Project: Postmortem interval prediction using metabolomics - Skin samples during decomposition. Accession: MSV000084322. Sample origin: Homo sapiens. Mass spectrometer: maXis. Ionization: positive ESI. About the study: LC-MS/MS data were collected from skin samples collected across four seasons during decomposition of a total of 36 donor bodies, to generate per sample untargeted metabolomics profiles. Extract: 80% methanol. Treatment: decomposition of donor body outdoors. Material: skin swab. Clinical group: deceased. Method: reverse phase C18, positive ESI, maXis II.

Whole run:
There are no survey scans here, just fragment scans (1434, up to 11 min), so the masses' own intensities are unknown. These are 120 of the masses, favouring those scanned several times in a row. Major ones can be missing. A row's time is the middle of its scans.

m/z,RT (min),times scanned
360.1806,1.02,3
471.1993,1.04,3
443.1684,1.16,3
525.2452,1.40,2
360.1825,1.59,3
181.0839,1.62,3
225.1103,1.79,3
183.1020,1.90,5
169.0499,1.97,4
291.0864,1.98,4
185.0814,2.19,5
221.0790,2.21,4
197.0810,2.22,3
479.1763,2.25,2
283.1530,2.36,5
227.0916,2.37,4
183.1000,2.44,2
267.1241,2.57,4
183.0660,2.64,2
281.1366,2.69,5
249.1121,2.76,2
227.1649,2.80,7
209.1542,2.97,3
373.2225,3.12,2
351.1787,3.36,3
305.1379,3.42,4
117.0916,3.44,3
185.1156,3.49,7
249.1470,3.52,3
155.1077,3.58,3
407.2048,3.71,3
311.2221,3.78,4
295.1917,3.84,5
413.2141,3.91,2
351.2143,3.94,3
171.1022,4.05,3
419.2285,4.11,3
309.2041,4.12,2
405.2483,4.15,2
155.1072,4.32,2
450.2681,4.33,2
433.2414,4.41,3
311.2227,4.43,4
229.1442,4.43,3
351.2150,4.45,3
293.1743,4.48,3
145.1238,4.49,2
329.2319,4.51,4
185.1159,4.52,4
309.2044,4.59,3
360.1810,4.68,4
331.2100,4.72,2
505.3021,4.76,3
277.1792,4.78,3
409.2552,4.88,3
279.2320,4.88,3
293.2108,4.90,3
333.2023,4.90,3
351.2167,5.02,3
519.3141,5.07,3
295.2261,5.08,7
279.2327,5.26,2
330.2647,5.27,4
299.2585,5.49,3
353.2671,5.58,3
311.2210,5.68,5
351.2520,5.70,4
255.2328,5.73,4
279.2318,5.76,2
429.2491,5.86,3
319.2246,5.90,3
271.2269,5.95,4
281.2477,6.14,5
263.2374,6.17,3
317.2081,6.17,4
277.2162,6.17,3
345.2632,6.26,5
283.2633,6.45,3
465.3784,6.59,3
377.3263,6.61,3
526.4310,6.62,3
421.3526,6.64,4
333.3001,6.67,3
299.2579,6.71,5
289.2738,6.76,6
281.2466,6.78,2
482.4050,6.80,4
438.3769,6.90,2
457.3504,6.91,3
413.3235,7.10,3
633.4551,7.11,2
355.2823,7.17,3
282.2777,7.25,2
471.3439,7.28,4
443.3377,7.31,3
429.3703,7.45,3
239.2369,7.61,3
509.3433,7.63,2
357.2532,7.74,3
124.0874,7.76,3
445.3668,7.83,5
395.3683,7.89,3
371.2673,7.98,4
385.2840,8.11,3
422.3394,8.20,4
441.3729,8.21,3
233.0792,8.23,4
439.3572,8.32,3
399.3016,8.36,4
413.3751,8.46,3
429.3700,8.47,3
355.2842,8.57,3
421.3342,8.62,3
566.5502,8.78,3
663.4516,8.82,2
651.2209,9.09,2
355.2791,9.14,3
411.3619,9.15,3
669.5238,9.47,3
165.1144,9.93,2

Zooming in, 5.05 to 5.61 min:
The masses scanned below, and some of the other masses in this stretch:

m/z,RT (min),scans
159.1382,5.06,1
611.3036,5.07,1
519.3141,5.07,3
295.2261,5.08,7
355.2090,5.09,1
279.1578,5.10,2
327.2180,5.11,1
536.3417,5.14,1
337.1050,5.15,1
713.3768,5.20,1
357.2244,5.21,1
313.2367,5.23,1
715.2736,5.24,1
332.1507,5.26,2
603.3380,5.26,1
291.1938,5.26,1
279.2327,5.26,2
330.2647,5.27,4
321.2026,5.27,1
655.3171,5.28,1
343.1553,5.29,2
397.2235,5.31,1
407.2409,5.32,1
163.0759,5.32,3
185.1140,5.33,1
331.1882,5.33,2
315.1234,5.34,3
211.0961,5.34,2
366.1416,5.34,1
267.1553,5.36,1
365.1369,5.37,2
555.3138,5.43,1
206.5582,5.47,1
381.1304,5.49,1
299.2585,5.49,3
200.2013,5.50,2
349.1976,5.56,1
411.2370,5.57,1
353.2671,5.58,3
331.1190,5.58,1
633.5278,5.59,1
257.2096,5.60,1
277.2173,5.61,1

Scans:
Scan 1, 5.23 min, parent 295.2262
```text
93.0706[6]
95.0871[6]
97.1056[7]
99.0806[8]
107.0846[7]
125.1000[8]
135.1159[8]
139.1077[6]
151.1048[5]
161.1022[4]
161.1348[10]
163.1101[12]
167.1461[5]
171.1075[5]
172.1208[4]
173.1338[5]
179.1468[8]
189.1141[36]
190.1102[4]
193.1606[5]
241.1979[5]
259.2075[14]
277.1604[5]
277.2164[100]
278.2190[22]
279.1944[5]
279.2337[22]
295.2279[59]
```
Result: The ion is C18H31O3+. Estimated probability 0.99.
Peaks: 295.2279 = C18H31O3+ precursor; 279.1944 = C17H27O3+; 277.2164 = C18H29O2+; 259.2075 = C18H27O+; 241.1979 = C18H25+; 193.1606 = C13H21O+; 163.1101 = C11H15O+; 135.1159 = C10H15+; 107.0846 = C8H11+; 99.0806 = C6H11O+; 95.0871 = C7H11+; 93.0706 = C7H9+

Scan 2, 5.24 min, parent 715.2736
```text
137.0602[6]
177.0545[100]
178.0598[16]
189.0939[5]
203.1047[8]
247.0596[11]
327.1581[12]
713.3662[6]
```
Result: [M+H]+ of C40H42O12, probably COc1cc(C=CC(=O)OCC(Cc2ccc(O)c(OC)c2)C(COC(=O)C=Cc2ccc(O)c(OC)c2)Cc2ccc(O)c(OC)c2)ccc1O. Estimated probability 0.71. Class: Dibenzylbutane lignans.
Peaks: 327.1581 = C20H23O4+; 247.0596 = C13H11O5+; 203.1047 = C13H15O2+; 177.0545 = C10H9O3+ feruloyl acylium; 137.0602 = C8H9O2+ (*Cc1ccc(O)c(OC)c1)
Candidates for C40H42O12 [M+H]+, with the chance of each: COc1cc(C=CC(=O)OCC(Cc2ccc(O)c(OC)c2)C(COC(=O)C=Cc2ccc(O)c(OC)c2)Cc2ccc(O)c(OC)c2)ccc1O, p=71%; COc1ccc(C=CC(=O)OCC(Cc2ccc(O)c(OC)c2)C(COC(=O)C=Cc2ccc(O)c(OC)c2)Cc2ccc(O)c(OC)c2)cc1O, p=4%; not listed, p=25%

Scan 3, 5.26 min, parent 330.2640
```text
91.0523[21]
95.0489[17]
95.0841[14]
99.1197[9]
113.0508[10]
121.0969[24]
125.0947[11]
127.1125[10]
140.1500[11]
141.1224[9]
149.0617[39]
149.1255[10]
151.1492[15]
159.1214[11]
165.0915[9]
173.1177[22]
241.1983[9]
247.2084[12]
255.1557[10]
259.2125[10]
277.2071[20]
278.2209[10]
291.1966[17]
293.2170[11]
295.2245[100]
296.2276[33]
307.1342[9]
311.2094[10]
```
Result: Ion formula probably C18H36NO4+.

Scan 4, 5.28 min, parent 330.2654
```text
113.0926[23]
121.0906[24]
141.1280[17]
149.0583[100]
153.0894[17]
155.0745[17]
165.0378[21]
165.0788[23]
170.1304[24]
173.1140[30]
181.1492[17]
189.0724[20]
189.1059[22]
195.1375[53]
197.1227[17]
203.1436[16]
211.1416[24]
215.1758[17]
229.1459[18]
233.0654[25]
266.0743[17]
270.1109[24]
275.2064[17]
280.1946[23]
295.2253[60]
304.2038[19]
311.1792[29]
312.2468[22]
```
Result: The ion is C18H36NO4+. A better scan would help confirm this. Much of the strong signal is not assigned to this ion.

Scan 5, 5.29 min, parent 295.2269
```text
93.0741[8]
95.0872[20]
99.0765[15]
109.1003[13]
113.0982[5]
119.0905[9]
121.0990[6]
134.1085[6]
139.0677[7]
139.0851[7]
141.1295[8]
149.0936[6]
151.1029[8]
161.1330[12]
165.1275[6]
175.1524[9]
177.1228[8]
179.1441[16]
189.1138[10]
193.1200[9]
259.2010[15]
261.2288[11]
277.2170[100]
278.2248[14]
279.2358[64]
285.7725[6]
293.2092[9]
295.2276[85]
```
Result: The ion is C18H31O3+. Estimated probability 1.00. Class: Fatty Acyls.
Peaks: 295.2276 = C18H31O3+ precursor; 277.2170 = C18H29O2+; 179.1441 = C12H19O+; 165.1275 = C11H17O+; 161.1330 = C12H17+; 109.1003 = C8H13+; 95.0872 = C7H11+

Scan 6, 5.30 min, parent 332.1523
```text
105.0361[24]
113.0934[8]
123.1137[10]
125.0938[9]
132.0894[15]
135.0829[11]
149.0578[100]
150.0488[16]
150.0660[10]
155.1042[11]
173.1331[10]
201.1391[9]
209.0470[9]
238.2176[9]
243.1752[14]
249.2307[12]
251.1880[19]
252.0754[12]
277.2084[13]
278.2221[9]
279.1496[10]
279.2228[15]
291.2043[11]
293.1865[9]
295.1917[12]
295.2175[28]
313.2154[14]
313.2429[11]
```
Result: Ion formula probably C18H22NO5+. A better scan would help confirm this. Much of the strong signal is not assigned to this ion.

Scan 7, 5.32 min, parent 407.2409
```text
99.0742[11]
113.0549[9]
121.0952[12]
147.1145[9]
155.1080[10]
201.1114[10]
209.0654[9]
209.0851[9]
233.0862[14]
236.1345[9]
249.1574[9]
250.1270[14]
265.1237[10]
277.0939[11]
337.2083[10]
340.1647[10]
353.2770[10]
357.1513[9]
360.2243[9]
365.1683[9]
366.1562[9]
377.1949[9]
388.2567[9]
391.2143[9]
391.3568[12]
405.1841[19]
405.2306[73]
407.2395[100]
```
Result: Ion formula probably C23H35O6+. Another ion of the same compound would help confirm this.

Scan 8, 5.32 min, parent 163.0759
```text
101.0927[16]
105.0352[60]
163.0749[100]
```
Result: Ion formula probably C10H11O2+. Estimated probability 0.62.
Peaks: 163.0749 = C10H11O2+ precursor; 105.0352 = C7H5O+
Candidates, with the chance of each: Benzoylacetone, CC(=O)CC(=O)c1ccccc1 as [M+H]+, p=15%; Allyl benzoate, C=CCOC(=O)c1ccccc1 as [M+H]+, p=7%; 3-hydroxypropyl benzoate, O=C(OCCCO)c1ccccc1 as [M+H-H2O]+, p=7%; not listed, p=71%

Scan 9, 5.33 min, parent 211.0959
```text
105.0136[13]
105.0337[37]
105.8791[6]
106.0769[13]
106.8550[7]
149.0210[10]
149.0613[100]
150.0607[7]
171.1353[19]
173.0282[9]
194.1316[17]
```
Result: [M+H]+ of C11H14O4; best candidate, uncertain: 2-(2-Hydroxyethoxy)ethyl benzoate, O=C(OCCOCCO)c1ccccc1. Estimated probability 0.65.
Peaks: 149.0613 = C9H9O2+; 105.0337 = C7H5O+
Candidates for C11H14O4 [M+H]+, with the chance of each: 2-(2-Hydroxyethoxy)ethyl benzoate, O=C(OCCOCCO)c1ccccc1, p=65%; not listed, p=35%

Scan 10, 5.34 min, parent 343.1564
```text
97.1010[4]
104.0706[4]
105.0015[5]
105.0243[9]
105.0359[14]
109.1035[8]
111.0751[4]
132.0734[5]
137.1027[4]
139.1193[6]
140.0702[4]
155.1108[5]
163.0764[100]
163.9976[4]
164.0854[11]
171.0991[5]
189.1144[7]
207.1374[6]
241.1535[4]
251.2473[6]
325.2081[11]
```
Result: Tentatively Di(propylene glycol) dibenzoate, CC(COCC(C)OC(=O)c1ccccc1)OC(=O)c1ccccc1 or a related isomer (C20H22O5, [M+H]+). A better scan would help confirm this. Estimated probability 0.69.
Peaks: 207.1374 = C13H19O2+; 189.1144 = C9H17O4+; 163.0764 = C10H11O2+; 97.1010 = C7H13+
Candidates for C20H22O5 [M+H]+, with the chance of each: Di(propylene glycol) dibenzoate, CC(COCC(C)OC(=O)c1ccccc1)OC(=O)c1ccccc1, p=35%; 2-(2-benzoyloxypropoxy)propyl benzoate, CC(COC(=O)c1ccccc1)OCC(C)OC(=O)c1ccccc1, p=4%; 3-(3-benzoyloxypropoxy)propyl benzoate, O=C(OCCCOCCCOC(=O)c1ccccc1)c1ccccc1, p=4%; not listed, p=57%

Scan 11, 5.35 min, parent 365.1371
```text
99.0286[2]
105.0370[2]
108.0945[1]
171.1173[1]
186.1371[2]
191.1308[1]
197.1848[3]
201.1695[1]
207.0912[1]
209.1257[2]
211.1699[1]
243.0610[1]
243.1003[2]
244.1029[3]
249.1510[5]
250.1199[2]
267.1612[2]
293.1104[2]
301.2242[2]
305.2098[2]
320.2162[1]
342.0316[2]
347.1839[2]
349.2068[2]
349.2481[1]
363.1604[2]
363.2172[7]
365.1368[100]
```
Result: Ion formula probably C20H22NaO5+. Another ion of the same compound would help confirm this.

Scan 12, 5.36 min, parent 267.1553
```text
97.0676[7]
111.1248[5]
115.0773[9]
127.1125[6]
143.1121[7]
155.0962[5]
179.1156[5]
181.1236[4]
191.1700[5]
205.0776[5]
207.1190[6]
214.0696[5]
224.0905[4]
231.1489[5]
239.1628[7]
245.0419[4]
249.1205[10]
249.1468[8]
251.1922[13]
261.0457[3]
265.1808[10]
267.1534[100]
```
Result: Losses from the precursor: H2O to 249.1468, CO to 239.1628.

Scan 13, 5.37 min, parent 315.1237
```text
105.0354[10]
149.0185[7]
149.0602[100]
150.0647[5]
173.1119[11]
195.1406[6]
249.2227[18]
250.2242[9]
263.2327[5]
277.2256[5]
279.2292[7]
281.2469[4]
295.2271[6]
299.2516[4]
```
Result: [M+H]+ of C18H18O5, probably Diethylene glycol dibenzoate, O=C(OCCOCCOC(=O)c1ccccc1)c1ccccc1. A better scan would help confirm this. Estimated probability 0.83.
Peaks: 149.0602 = C9H9O2+ (*CCOC(=O)c1ccccc1); 105.0354 = C7H5O+ benzoyl
Candidates for C18H18O5 [M+H]+, with the chance of each: Diethylene glycol dibenzoate, O=C(OCCOCCOC(=O)c1ccccc1)c1ccccc1, p=83%; not listed, p=17%

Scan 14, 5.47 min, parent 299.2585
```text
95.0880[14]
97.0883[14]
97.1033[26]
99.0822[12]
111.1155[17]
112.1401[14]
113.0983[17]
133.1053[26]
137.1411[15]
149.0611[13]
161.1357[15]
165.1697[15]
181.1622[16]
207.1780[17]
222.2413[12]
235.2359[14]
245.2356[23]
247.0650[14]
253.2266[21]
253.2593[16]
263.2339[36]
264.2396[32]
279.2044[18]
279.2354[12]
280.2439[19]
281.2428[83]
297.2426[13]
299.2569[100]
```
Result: The ion is C18H35O3+. A better scan would help confirm this. Much of the strong signal is not assigned to this ion.

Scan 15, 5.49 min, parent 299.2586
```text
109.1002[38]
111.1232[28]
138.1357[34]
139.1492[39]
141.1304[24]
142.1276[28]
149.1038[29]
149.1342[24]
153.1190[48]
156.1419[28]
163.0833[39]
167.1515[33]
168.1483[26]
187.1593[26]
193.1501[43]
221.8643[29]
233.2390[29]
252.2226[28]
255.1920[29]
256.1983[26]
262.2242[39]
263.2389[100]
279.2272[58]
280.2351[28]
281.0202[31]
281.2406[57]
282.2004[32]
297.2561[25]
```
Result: Ion formula probably C18H35O3+. Much of the strong signal is not assigned to this ion.

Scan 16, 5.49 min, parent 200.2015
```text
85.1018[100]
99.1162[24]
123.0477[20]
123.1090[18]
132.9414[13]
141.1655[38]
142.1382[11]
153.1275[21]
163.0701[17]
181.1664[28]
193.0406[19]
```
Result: Ion formula probably C12H26NO+. Estimated probability 0.75.
Peaks: 141.1655 = C10H21+; 99.1162 = C7H15+; 85.1018 = C6H13+

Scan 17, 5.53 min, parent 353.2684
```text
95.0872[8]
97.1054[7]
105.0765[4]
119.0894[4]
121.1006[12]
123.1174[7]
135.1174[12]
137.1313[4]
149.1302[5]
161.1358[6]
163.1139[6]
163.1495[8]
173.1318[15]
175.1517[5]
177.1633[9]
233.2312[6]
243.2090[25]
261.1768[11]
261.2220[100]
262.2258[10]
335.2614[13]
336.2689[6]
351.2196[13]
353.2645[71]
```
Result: Tentative: MG 18:3 (C21H36O4, [M+H]+). The chain is known only by its carbons and double bonds. Compound class: monoacylglycerol.
Peaks: 335.2614 = C21H35O3+; 261.2220 = C18H29O+; 243.2090 = C18H27+; 177.1633 = C13H21+; 173.1318 = C13H17+; 163.1495 = C12H19+; 137.1313 = C10H17+; 135.1174 = C10H15+; 123.1174 = C9H15+; 121.1006 = C9H13+; 95.0872 = C7H11+

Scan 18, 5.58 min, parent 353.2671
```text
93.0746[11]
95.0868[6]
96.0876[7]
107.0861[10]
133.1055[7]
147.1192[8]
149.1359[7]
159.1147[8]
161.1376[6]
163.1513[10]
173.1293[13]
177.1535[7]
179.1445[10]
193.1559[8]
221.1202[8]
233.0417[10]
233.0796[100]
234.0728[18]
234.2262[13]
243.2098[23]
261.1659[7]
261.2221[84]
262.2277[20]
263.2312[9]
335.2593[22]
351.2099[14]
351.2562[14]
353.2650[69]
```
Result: C21H37O4+; most likely C21H36O4 as [M+H]+. No structure assigned.

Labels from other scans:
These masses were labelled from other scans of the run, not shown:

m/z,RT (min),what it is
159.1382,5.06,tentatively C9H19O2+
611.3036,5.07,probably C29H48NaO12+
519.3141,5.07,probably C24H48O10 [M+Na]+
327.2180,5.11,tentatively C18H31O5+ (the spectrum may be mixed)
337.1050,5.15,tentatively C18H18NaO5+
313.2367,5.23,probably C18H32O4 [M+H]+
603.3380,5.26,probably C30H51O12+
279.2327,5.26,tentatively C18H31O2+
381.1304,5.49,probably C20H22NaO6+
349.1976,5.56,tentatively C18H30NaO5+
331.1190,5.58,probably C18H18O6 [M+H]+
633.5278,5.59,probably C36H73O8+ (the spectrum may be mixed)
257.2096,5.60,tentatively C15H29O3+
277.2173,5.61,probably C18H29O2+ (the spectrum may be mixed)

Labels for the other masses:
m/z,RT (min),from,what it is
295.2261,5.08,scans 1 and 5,C18H31O3+
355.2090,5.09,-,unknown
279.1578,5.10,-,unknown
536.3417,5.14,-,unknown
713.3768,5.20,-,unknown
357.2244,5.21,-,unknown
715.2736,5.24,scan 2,"likely COc1cc(C=CC(=O)OCC(Cc2ccc(O)c(OC)c2)C(COC(=O)C=Cc2ccc(O)c(OC)c2)Cc2ccc(O)c(OC)c2)ccc1O, C40H42O12 [M+H]+"
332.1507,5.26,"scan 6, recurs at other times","tentatively C18H22NO5+ (the spectrum may be mixed) (perhaps background, or a peak's tail)"
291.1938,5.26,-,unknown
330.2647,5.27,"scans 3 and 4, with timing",probably [M+NH4]+ of the molecule that gives 313.2367 (C18H32O4)
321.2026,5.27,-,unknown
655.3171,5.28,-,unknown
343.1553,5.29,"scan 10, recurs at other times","tentatively Di(propylene glycol) dibenzoate or an isomer, C20H22O5 [M+H]+, usually a lab contaminant (perhaps background, or a peak's tail)"
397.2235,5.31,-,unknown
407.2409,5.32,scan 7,tentatively C23H35O6+
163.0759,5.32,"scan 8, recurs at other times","tentatively C10H11O2+ (perhaps background, or a peak's tail)"
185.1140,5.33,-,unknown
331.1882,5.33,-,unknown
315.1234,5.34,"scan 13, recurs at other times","likely Diethylene glycol dibenzoate, C18H18O5 [M+H]+, usually a lab contaminant (perhaps background, or a peak's tail)"
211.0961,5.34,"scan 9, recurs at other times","tentatively 2-(2-Hydroxyethoxy)ethyl benzoate, C11H14O4 [M+H]+, usually a lab contaminant (perhaps background, or a peak's tail)"
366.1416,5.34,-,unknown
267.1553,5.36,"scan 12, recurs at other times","unknown (perhaps background, or a peak's tail)"
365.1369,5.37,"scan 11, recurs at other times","tentatively C20H22NaO5+ (perhaps background, or a peak's tail)"
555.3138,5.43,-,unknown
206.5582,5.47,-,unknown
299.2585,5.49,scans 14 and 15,probably C18H35O3+ (the spectrum may be mixed)
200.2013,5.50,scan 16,tentatively C12H26NO+
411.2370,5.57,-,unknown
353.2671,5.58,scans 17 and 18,"tentatively MG 18:3 or an isomer, C21H36O4 [M+H]+"

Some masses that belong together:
- At 5.23 min, 2 masses probably come from one molecule, C18H32O4: 313.2367 [M+H]+ and 330.2647 [M+NH4]+.